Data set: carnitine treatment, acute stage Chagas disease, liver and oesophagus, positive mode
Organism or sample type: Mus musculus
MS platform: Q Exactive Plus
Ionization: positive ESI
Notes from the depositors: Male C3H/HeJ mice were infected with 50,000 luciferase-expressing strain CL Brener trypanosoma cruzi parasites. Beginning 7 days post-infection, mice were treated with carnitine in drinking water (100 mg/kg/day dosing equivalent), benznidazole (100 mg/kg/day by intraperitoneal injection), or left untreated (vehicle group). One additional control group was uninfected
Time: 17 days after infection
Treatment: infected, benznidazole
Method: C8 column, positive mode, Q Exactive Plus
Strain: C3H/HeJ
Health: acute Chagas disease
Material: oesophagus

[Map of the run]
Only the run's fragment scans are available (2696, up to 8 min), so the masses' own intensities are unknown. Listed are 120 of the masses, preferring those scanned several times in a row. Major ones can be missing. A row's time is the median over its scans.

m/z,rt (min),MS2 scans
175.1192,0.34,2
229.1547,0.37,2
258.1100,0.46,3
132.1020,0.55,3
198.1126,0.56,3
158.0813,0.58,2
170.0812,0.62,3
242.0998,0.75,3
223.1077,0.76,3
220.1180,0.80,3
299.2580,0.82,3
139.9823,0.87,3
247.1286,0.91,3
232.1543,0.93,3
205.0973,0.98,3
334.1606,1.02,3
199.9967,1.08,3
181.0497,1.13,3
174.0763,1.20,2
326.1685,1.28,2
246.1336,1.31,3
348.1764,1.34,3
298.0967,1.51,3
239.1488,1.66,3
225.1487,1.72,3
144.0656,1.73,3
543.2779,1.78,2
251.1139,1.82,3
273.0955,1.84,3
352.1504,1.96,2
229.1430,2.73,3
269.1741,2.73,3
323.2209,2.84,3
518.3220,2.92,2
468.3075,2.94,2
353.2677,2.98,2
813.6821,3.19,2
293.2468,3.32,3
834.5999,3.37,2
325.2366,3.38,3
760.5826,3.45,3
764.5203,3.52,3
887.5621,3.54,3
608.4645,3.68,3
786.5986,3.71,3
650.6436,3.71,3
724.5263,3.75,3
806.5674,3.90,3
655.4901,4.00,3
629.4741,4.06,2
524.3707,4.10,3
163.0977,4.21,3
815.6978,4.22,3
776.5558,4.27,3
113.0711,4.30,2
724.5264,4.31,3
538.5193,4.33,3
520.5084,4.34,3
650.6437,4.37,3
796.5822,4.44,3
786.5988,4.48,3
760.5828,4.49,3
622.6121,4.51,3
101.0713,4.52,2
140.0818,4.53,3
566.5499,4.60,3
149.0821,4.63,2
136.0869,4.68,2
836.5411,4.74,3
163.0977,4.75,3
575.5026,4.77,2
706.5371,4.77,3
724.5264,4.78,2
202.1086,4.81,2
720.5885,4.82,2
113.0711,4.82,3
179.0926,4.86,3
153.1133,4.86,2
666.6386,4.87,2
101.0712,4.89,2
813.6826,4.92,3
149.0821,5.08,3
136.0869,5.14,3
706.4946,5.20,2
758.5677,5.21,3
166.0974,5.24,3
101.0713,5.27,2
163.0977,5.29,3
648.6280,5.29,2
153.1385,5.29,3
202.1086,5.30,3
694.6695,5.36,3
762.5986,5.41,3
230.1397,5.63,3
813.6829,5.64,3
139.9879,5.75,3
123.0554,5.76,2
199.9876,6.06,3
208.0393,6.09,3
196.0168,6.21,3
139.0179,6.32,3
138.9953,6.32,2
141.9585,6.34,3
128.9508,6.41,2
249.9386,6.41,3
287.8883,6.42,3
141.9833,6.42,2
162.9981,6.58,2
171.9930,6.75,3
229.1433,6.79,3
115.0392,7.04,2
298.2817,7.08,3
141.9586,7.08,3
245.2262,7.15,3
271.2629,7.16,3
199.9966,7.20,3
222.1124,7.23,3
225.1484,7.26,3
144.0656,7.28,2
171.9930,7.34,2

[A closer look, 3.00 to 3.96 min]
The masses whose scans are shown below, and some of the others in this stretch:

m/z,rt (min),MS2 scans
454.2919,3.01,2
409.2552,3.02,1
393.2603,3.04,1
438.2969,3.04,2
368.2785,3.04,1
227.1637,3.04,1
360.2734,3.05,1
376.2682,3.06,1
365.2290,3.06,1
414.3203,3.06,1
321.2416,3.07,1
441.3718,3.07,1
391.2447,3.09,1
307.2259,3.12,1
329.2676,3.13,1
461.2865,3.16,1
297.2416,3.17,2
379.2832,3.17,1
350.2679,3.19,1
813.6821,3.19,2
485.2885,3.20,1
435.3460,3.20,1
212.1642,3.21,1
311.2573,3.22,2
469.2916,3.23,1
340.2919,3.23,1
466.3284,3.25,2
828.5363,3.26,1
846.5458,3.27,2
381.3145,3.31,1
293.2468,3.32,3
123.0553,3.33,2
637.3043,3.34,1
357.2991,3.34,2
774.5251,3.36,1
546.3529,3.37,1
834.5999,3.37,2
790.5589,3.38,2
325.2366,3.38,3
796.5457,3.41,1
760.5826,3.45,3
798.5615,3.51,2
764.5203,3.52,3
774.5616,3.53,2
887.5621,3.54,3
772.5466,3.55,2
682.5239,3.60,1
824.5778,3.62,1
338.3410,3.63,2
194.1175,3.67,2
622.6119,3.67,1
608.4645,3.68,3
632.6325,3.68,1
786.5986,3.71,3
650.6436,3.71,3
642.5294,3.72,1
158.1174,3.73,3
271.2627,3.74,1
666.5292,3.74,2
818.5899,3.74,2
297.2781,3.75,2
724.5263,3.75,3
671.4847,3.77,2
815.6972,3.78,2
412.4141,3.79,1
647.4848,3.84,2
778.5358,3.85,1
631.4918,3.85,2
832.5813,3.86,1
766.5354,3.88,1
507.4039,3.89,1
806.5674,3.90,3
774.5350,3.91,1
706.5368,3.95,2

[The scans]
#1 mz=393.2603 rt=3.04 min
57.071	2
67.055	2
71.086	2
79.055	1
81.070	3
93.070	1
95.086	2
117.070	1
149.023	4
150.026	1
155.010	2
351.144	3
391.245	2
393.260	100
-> C21H38NaO5+; most likely C21H38O5 as [M+Na]+. No structure assigned. Estimated probability 0.75.
Annotated peaks:
- 393.260 C21H38NaO5+ (precursor)
- 117.070 C9H9+
- 95.086 C7H11+
- 93.070 C7H9+
- 81.070 C6H9+
- 79.055 C6H7+
- 71.086 C5H11+
- 67.055 C5H7+
- 57.071 C4H9+

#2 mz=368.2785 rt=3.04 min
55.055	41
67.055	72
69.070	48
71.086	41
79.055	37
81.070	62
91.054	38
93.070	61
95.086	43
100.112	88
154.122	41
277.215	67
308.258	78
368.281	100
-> Composition C21H38NO4+; not identified further. A better scan would help confirm this. Estimated probability 0.96.
Annotated peaks:
- 368.281 C21H38NO4+ (precursor)
- 308.258 C19H34NO2+ (C2H4O2 lost)
- 154.122 C9H16NO+
- 100.112 C6H14N+
- 95.086 C7H11+
- 93.070 C7H9+
- 91.054 C7H7+
- 81.070 C6H9+
- 79.055 C6H7+
- 71.086 C5H11+
- 69.070 C5H9+
- 67.055 C5H7+
- 55.055 C4H7+

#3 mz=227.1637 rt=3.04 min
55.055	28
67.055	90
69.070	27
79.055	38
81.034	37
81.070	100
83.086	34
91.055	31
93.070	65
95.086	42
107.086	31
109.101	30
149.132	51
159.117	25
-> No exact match. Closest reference: FA 18:3;O ([M+H]+ 295.2268), shifted by -68.0626 (-C5H8). So [M+H]+ of C13H22O3. The formula is firmer than the structure.
Annotated peaks:
- 149.132 C11H17+ (C2H6O3 lost)
- 109.101 C8H13+ (C5H10O3 lost)
- 107.086 C8H11+ (C5H12O3 lost)
- 95.086 C7H11+ (C6H12O3 lost)
- 93.070 C7H9+ (C6H14O3 lost)
- 91.055 C7H7+
- 83.086 C6H11+ (C7H12O3 lost)
- 81.070 C6H9+ (C7H14O3 lost)
- 81.034 C5H5O+ (C8H18O2 lost)
- 79.055 C6H7+ (C7H16O3 lost)
- 69.070 C5H9+ (C8H14O3 lost)
- 67.055 C5H7+ (C8H16O3 lost)
- 55.055 C4H7+ (C9H16O3 lost)

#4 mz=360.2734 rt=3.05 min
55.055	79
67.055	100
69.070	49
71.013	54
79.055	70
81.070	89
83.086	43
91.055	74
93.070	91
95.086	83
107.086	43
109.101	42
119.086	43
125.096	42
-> C19H38NO5+; most likely C19H34O5 as [M+NH4]+. No structure assigned. Estimated probability 0.96.
Annotated peaks:
- 125.096 C8H13O+
- 119.086 C9H11+
- 109.101 C8H13+
- 107.086 C8H11+
- 95.086 C7H11+
- 93.070 C7H9+
- 91.055 C7H7+
- 83.086 C6H11+
- 81.070 C6H9+
- 79.055 C6H7+
- 71.013 C3H3O2+
- 69.070 C5H9+
- 67.055 C5H7+
- 55.055 C4H7+

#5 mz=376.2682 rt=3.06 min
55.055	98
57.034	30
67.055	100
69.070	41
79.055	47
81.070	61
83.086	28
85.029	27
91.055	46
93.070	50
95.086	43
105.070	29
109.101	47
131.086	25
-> C19H38NO6+; most likely C19H34O6 as [M+NH4]+. No structure assigned. Estimated probability 0.85.
Annotated peaks:
- 131.086 C10H11+
- 109.101 C8H13+
- 105.070 C8H9+
- 95.086 C7H11+
- 93.070 C7H9+
- 91.055 C7H7+
- 85.029 C4H5O2+
- 83.086 C6H11+
- 81.070 C6H9+
- 79.055 C6H7+
- 69.070 C5H9+
- 67.055 C5H7+
- 57.034 C3H5O+
- 55.055 C4H7+

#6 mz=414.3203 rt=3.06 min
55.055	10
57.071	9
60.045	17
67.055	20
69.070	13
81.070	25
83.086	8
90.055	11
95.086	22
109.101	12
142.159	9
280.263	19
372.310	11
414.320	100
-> Composition C23H44NO5+; not identified further. Estimated probability 0.96.
Annotated peaks:
- 414.320 C23H44NO5+ (precursor)
- 372.310 C21H42NO4+ (C2H2O lost)
- 142.159 C9H20N+
- 109.101 C8H13+
- 95.086 C7H11+
- 90.055 C3H8NO2+
- 83.086 C6H11+
- 81.070 C6H9+
- 69.070 C5H9+
- 67.055 C5H7+
- 60.045 C2H6NO+
- 57.071 C4H9+
- 55.055 C4H7+

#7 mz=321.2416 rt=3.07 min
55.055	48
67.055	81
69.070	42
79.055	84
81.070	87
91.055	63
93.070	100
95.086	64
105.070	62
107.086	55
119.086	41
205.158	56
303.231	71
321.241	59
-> Level 3: C20H32O3 | [M+H]+ | FA 20:4;O or isomer. The spectrum does not separate it from 5-(1,2,4a,5-tetramethyl-7-oxo-3,4,8,8a-tetrahydro-2H-naphthalen-1-yl)-3-methylpentanoic acid.
Annotated peaks:
- 321.241 C20H33O3+ (precursor)
- 205.158 C14H21O+ (C6H12O2 lost)
- 119.086 C9H11+
- 107.086 C8H11+
- 105.070 C8H9+
- 95.086 C7H11+
- 93.070 C7H9+
- 91.055 C7H7+
- 81.070 C6H9+
- 79.055 C6H7+
- 69.070 C5H9+
- 67.055 C5H7+
- 55.055 C4H7+

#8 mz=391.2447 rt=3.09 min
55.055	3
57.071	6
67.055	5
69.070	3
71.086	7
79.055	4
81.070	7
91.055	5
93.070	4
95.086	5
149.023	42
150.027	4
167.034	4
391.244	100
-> C21H36NaO5+; most likely C21H36O5 as [M+Na]+. No structure assigned. Estimated probability 0.92.
Annotated peaks:
- 391.244 C21H36NaO5+ (precursor)
- 167.034 C8H7O4+
- 149.023 C8H5O3+
- 95.086 C7H11+
- 93.070 C7H9+
- 91.055 C7H7+
- 81.070 C6H9+
- 79.055 C6H7+
- 71.086 C5H11+
- 69.070 C5H9+
- 67.055 C5H7+
- 57.071 C4H9+
- 55.055 C4H7+

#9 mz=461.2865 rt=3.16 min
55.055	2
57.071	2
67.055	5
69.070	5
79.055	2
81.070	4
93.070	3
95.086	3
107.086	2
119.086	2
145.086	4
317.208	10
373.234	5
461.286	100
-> Best ion formula, uncertain: C25H42NaO6+. Estimated probability 0.59.
Annotated peaks:
- 461.286 C25H42NaO6+ (precursor)
- 373.234 C21H34NaO4+ (C4H8O2 lost)
- 145.086 C7H13O3+
- 119.086 C9H11+
- 107.086 C8H11+
- 95.086 C7H11+
- 93.070 C7H9+
- 81.070 C6H9+
- 79.055 C6H7+
- 69.070 C5H9+
- 67.055 C5H7+
- 57.071 C4H9+
- 55.055 C4H7+

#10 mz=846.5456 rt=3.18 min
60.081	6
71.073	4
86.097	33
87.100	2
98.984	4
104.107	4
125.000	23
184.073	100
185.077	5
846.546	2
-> A weak lead: PC 36:4;O4, C44H80NO12P, [M+H]+. Estimated probability 0.51.
Annotated peaks:
- 846.546 C44H81NO12P+ (precursor)
- 184.073 C5H15NO4P+
- 125.000 C2H6O4P+
- 86.097 C5H12N+
- 60.081 C3H10N+

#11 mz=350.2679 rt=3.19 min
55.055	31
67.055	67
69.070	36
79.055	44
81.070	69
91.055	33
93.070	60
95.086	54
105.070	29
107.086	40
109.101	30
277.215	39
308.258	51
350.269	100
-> Composition C21H36NO3+; not identified further. Estimated probability 1.00.
Annotated peaks:
- 350.269 C21H36NO3+ (precursor)
- 109.101 C8H13+
- 107.086 C8H11+
- 105.070 C8H9+
- 95.086 C7H11+
- 93.070 C7H9+
- 91.055 C7H7+
- 81.070 C6H9+
- 79.055 C6H7+
- 69.070 C5H9+
- 67.055 C5H7+
- 55.055 C4H7+

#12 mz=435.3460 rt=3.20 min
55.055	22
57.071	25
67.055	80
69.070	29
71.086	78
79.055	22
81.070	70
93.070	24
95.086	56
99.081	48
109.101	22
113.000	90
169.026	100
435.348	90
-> Best ion formula, uncertain: C27H47O4+. Estimated probability 0.78.
Annotated peaks:
- 435.348 C27H47O4+ (precursor)
- 109.101 C8H13+
- 99.081 C6H11O+
- 95.086 C7H11+
- 93.070 C7H9+
- 81.070 C6H9+
- 79.055 C6H7+
- 71.086 C5H11+
- 69.070 C5H9+
- 67.055 C5H7+
- 57.071 C4H9+
- 55.055 C4H7+

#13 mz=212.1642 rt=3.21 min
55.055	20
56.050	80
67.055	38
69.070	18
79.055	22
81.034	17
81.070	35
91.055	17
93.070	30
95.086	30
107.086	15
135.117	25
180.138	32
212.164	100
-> Composition C12H22NO2+; not identified further. Estimated probability 0.99.
Annotated peaks:
- 212.164 C12H22NO2+ (precursor)
- 180.138 C11H18NO+ (CH4O lost)
- 135.117 C10H15+ (C2H7NO2 lost)
- 107.086 C8H11+ (C4H11NO2 lost)
- 95.086 C7H11+ (C5H11NO2 lost)
- 93.070 C7H9+ (C5H13NO2 lost)
- 91.055 C7H7+
- 81.070 C6H9+ (C6H13NO2 lost)
- 81.034 C5H5O+ (C7H17NO lost)
- 79.055 C6H7+ (C6H15NO2 lost)
- 69.070 C5H9+ (C7H13NO2 lost)
- 67.055 C5H7+ (C7H15NO2 lost)
- 56.050 C3H6N+ (C9H16O2 lost)
- 55.055 C4H7+ (C8H15NO2 lost)

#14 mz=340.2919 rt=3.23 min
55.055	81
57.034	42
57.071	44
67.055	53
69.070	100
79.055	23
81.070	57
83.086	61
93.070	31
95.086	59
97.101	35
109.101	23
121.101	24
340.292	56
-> Fragments with one fitting formula: 109.101 C8H13+, 97.101 C7H13+, 95.086 C7H11+, 93.070 C7H9+, 83.086 C6H11+, 81.070 C6H9+, 79.055 C6H7+, 69.070 C5H9+, 67.055 C5H7+, 57.071 C4H9+, 57.034 C3H5O+, 55.055 C4H7+.

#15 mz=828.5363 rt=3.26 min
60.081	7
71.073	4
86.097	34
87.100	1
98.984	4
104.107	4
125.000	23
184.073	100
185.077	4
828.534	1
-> Appears at about the same time as scan 10, and the two masses fit one molecule, C44H80NO12P, as [M+H]+ there and [M+H-H2O]+ here. Without that clue: Composition C42H80NNaO11P+; not identified further. Another ion of the same compound would help confirm this. Estimated probability 0.91.
Annotated peaks:
- 828.534 C42H80NNaO11P+ (precursor)
- 86.097 C5H12N+
- 60.081 C3H10N+

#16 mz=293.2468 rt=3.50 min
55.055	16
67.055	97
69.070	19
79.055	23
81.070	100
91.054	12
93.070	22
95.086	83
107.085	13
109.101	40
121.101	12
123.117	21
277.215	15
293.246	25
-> Composition C19H33O2+; not identified further. Estimated probability 1.00. Likely class: Fatty Acyls.
Annotated peaks:
- 293.246 C19H33O2+ (precursor)
- 123.117 C9H15+ (C10H18O2 lost)
- 109.101 C8H13+ (C11H20O2 lost)
- 107.085 C8H11+ (C11H22O2 lost)
- 95.086 C7H11+ (C12H22O2 lost)
- 93.070 C7H9+
- 91.054 C7H7+
- 81.070 C6H9+
- 79.055 C6H7+
- 69.070 C5H9+
- 67.055 C5H7+
- 55.055 C4H7+

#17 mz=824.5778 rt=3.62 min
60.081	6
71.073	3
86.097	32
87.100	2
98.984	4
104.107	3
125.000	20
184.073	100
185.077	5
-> [M+H]+ of PC 38:5;O, C46H82NO9P. Estimated probability 0.94.
Annotated peaks:
- 184.073 C5H15NO4P+
- 125.000 C2H6O4P+
- 86.097 C5H12N+
- 60.081 C3H10N+

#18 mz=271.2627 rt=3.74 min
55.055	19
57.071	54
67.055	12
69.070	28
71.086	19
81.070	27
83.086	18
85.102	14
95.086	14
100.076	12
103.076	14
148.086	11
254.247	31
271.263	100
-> C17H35O2+; most likely C17H34O2 as [M+H]+. No structure assigned. Estimated probability 1.00.
Annotated peaks:
- 271.263 C17H35O2+ (precursor)
- 103.076 C5H11O2+ (C12H24 lost)
- 95.086 C7H11+
- 85.102 C6H13+ (C11H22O2 lost)
- 83.086 C6H11+ (C11H24O2 lost)
- 81.070 C6H9+
- 71.086 C5H11+
- 69.070 C5H9+
- 67.055 C5H7+
- 57.071 C4H9+
- 55.055 C4H7+
Ranked candidates for C17H34O2 [M+H]+:
- FA 17:0, CCCCCCCCCCCCCCCCC(=O)O (18%)
- 2,13-dimethylpentadecanoic acid, CCC(C)CCCCCCCCCCC(C)C(=O)O (4%)
- 2,6,10-trimethyltetradecanoic acid, CCCCC(C)CCCC(C)CCCC(C)C(=O)O (3%)
- other (75%)

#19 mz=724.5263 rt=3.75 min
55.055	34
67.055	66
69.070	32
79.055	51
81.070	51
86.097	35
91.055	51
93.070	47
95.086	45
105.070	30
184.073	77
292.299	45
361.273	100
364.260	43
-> Composition C41H75NO7P+; not identified further. Estimated probability 0.99.
Annotated peaks:
- 364.260 C18H39NO4P+
- 361.273 C23H37O3+
- 292.299 C20H38N+
- 184.073 C5H15NO4P+
- 105.070 C8H9+
- 95.086 C7H11+
- 93.070 C7H9+
- 91.055 C7H7+
- 86.097 C5H12N+
- 81.070 C6H9+
- 79.055 C6H7+
- 69.070 C5H9+
- 67.055 C5H7+
- 55.055 C4H7+

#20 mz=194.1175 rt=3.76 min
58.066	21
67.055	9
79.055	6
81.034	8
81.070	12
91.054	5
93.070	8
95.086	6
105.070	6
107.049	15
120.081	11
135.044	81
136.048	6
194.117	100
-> Composition C11H16NO2+; not identified further. Estimated probability 0.98.
Annotated peaks:
- 194.117 C11H16NO2+ (precursor)
- 135.044 C8H7O2+ (C3H9N lost)
- 120.081 C8H10N+ (C3H6O2 lost)
- 107.049 C7H7O+ (C4H9NO lost)
- 105.070 C8H9+ (C3H7NO2 lost)
- 95.086 C7H11+ (C4H5NO2 lost)
- 93.070 C7H9+ (C4H7NO2 lost)
- 91.054 C7H7+ (C4H9NO2 lost)
- 81.070 C6H9+ (C5H7NO2 lost)
- 81.034 C5H5O+ (C6H11NO lost)
- 79.055 C6H7+ (C5H9NO2 lost)
- 67.055 C5H7+ (C6H9NO2 lost)
- 58.066 C3H8N+ (C8H8O2 lost)

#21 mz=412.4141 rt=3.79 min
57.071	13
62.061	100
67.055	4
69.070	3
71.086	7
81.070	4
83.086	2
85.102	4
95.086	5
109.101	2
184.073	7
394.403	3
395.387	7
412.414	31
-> [M+H]+ of NAE 24:0, C26H53NO2 (rule-based lipid annotation).
Annotated peaks:
- 412.414 C26H54NO2+ (precursor)
- 95.086 C7H11+
- 71.086 C5H11+
- 62.061 C2H8NO+
- 57.071 C4H9+

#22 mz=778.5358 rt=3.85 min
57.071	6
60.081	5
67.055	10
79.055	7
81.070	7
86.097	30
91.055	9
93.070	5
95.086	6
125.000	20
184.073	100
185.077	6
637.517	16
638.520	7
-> Composition C42H78NNaO8P+; not identified further. Another ion of the same compound would help confirm this. Estimated probability 0.95.
Annotated peaks:
- 637.517 C40H70NaO4+ (C2H8NO4P lost)
- 95.086 C7H11+
- 93.070 C7H9+
- 91.055 C7H7+
- 86.097 C5H12N+
- 81.070 C6H9+
- 79.055 C6H7+
- 67.055 C5H7+
- 60.081 C3H10N+
- 57.071 C4H9+

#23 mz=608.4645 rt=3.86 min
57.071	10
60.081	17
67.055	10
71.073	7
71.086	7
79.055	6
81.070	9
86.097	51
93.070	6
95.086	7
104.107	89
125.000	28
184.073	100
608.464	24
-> [M+H]+ of LPC 24:0, C32H66NO7P (rule-based lipid annotation).
Annotated peaks:
- 608.464 C32H67NO7P+ (precursor)
- 184.073 C5H15NO4P+
- 125.000 C2H6O4P+
- 104.107 C5H14NO+
- 95.086 C7H11+
- 93.070 C7H9+
- 86.097 C5H12N+
- 81.070 C6H9+
- 79.055 C6H7+
- 71.086 C5H11+
- 67.055 C5H7+
- 60.081 C3H10N+
- 57.071 C4H9+

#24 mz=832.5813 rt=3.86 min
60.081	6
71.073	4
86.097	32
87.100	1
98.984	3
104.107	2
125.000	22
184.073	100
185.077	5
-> Composition C46H84NNaO8P+; not identified further. Estimated probability 0.96. Likely class: Glycerophospholipids. Another ion of the same compound would help confirm this.
Annotated peaks:
- 86.097 C5H12N+
- 60.081 C3H10N+

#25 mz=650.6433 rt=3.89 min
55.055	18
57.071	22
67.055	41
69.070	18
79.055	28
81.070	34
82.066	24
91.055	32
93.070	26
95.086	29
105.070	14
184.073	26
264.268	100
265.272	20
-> [M+H]+ of Cer 18:1;O2/24:0, C42H83NO3 (rule-based lipid annotation).
Annotated peaks:
- 264.268 C18H34N+
- 105.070 C8H9+
- 95.086 C7H11+
- 93.070 C7H9+
- 91.055 C7H7+
- 82.066 C5H8N+
- 81.070 C6H9+
- 79.055 C6H7+
- 69.070 C5H9+
- 67.055 C5H7+
- 57.071 C4H9+
- 55.055 C4H7+

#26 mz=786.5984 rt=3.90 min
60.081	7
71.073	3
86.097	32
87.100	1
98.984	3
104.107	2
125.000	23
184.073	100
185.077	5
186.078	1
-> phosphatidylcholine; PC 36:2; C44H84NO8P; [M+H]+.
Annotated peaks:
- 184.073 C5H15NO4P+
- 125.000 C2H6O4P+
- 86.097 C5H12N+
- 60.081 C3H10N+

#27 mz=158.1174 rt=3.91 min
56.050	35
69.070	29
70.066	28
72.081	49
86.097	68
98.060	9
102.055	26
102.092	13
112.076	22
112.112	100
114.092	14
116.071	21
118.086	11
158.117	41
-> C8H16NO2+; most likely C8H15NO2 as [M+H]+. No structure assigned. Estimated probability 0.85.
Annotated peaks:
- 158.117 C8H16NO2+ (precursor)
- 118.086 C5H12NO2+ (C3H4 lost)
- 116.071 C5H10NO2+ (C3H6 lost)
- 114.092 C6H12NO+ (C2H4O lost)
- 112.112 C7H14N+ (CH2O2 lost)
- 112.076 C6H10NO+ (C2H6O lost)
- 102.092 C5H12NO+ (C3H4O lost)
- 102.055 C4H8NO2+ (C4H8 lost)
- 98.060 C5H8NO+ (C3H8O lost)
- 86.097 C5H12N+ (C3H4O2 lost)
- 72.081 C4H10N+ (C4H6O2 lost)
- 70.066 C4H8N+ (C4H8O2 lost)
- 69.070 C5H9+ (C3H7NO2 lost)
- 56.050 C3H6N+ (C5H10O2 lost)
Ranked candidates for C8H15NO2 [M+H]+:
- 2-(ethenylamino)-4-methylpentanoic acid, C=CNC(CC(C)C)C(=O)O (13%)
- 2-methyl-4-(2-methylpropyl)-1,3-oxazolidin-5-one, CC(C)CC1NC(C)OC1=O (4%)
- other (83%)

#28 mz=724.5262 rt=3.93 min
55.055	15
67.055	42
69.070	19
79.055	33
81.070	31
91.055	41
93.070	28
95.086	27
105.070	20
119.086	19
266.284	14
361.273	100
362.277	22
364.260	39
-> Composition C41H75NO7P+; not identified further. Estimated probability 1.00. Likely class: Glycerophospholipids.
Annotated peaks:
- 364.260 C18H39NO4P+
- 361.273 C23H37O3+
- 266.284 C18H36N+
- 119.086 C9H11+
- 105.070 C8H9+
- 95.086 C7H11+
- 93.070 C7H9+
- 91.055 C7H7+
- 81.070 C6H9+
- 79.055 C6H7+
- 69.070 C5H9+
- 67.055 C5H7+
- 55.055 C4H7+

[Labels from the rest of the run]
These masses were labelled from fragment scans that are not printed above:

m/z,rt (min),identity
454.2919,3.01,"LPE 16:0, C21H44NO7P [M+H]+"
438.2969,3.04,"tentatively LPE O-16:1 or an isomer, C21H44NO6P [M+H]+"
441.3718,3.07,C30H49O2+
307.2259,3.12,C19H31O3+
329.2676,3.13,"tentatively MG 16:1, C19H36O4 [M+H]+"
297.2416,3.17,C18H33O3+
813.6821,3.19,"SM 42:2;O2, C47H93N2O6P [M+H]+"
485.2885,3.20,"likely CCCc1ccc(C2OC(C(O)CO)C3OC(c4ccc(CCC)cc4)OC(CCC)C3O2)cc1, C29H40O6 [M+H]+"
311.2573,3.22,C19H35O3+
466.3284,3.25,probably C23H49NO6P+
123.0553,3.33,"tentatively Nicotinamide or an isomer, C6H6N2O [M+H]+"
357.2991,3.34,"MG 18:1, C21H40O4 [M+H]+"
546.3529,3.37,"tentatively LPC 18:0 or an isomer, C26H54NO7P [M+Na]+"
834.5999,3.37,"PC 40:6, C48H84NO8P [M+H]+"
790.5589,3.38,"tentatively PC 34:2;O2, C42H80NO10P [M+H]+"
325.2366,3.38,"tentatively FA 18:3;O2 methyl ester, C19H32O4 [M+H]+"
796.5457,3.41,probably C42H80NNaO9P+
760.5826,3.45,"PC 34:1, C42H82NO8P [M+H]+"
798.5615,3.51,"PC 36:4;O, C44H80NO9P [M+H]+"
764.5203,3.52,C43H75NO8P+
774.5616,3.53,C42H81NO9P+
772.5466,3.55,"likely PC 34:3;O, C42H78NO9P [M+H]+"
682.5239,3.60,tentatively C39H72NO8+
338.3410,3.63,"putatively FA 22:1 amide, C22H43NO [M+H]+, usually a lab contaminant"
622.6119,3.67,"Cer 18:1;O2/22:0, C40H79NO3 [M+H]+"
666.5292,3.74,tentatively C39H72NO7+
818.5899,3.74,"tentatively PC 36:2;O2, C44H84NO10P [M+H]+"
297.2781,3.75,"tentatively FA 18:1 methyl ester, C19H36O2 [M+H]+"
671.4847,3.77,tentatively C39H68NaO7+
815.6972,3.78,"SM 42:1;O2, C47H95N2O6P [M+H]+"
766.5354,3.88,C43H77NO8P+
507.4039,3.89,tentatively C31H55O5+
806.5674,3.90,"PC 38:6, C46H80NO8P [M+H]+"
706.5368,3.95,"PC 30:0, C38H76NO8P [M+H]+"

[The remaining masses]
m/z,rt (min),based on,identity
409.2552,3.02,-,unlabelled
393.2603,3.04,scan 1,probably C21H38O5 [M+Na]+
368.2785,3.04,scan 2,probably C21H38NO4+
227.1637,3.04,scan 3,probably C13H22O3 [M+H]+
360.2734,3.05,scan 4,probably C19H34O5 [M+NH4]+
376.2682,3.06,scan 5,probably C19H34O6 [M+NH4]+
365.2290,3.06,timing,probably [M+Na]+ of the molecule that gives 360.2734 (C19H34O5)
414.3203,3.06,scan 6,C23H44NO5+
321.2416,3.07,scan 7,"tentatively FA 20:4;O or an isomer, C20H32O3 [M+H]+"
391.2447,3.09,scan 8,probably C21H36O5 [M+Na]+
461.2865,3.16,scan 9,tentatively C25H42NaO6+
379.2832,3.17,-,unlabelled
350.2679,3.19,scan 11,C21H36NO3+
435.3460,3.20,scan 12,tentatively C27H47O4+
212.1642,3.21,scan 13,C12H22NO2+
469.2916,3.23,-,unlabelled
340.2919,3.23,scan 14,unlabelled
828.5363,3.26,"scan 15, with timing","probably C42H80NNaO11P+, though it may just be [M+H-H2O]+ of the molecule that gives 846.5458 (tentatively PC 36:4;O4)"
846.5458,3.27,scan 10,"tentatively PC 36:4;O4, C44H80NO12P [M+H]+"
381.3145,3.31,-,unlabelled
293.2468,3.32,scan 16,C19H33O2+
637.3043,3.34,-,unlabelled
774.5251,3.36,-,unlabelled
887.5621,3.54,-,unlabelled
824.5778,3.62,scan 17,"PC 38:5;O, C46H82NO9P [M+H]+"
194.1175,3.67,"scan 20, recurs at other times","C11H16NO2+ (perhaps background, or a peak's tail)"
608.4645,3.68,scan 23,"LPC 24:0, C32H66NO7P [M+H]+"
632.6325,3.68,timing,probably [M+H-H2O]+ of the molecule that gives 650.6436 (Cer 18:1;O2/24:0)
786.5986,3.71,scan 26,"PC 36:2, C44H84NO8P [M+H]+"
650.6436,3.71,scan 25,"Cer 18:1;O2/24:0, C42H83NO3 [M+H]+"
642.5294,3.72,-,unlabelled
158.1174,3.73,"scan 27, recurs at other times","probably C8H15NO2 [M+H]+ (perhaps background, or a peak's tail)"
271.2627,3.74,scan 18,probably C17H34O2 [M+H]+
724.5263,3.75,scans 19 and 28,C41H75NO7P+
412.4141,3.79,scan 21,"NAE 24:0, C26H53NO2 [M+H]+"
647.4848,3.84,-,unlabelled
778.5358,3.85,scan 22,probably C42H78NNaO8P+
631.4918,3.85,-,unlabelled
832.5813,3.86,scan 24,probably C46H84NNaO8P+
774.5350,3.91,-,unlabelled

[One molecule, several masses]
- At 3.05 min, 2 masses probably come from one molecule, C19H34O5: 360.2734 [M+NH4]+ and 365.2290 [M+Na]+.
- At 3.71 min, 2 masses probably come from one molecule, Cer 18:1;O2/24:0 (C42H83NO3): 650.6436 [M+H]+ and 632.6325 [M+H-H2O]+.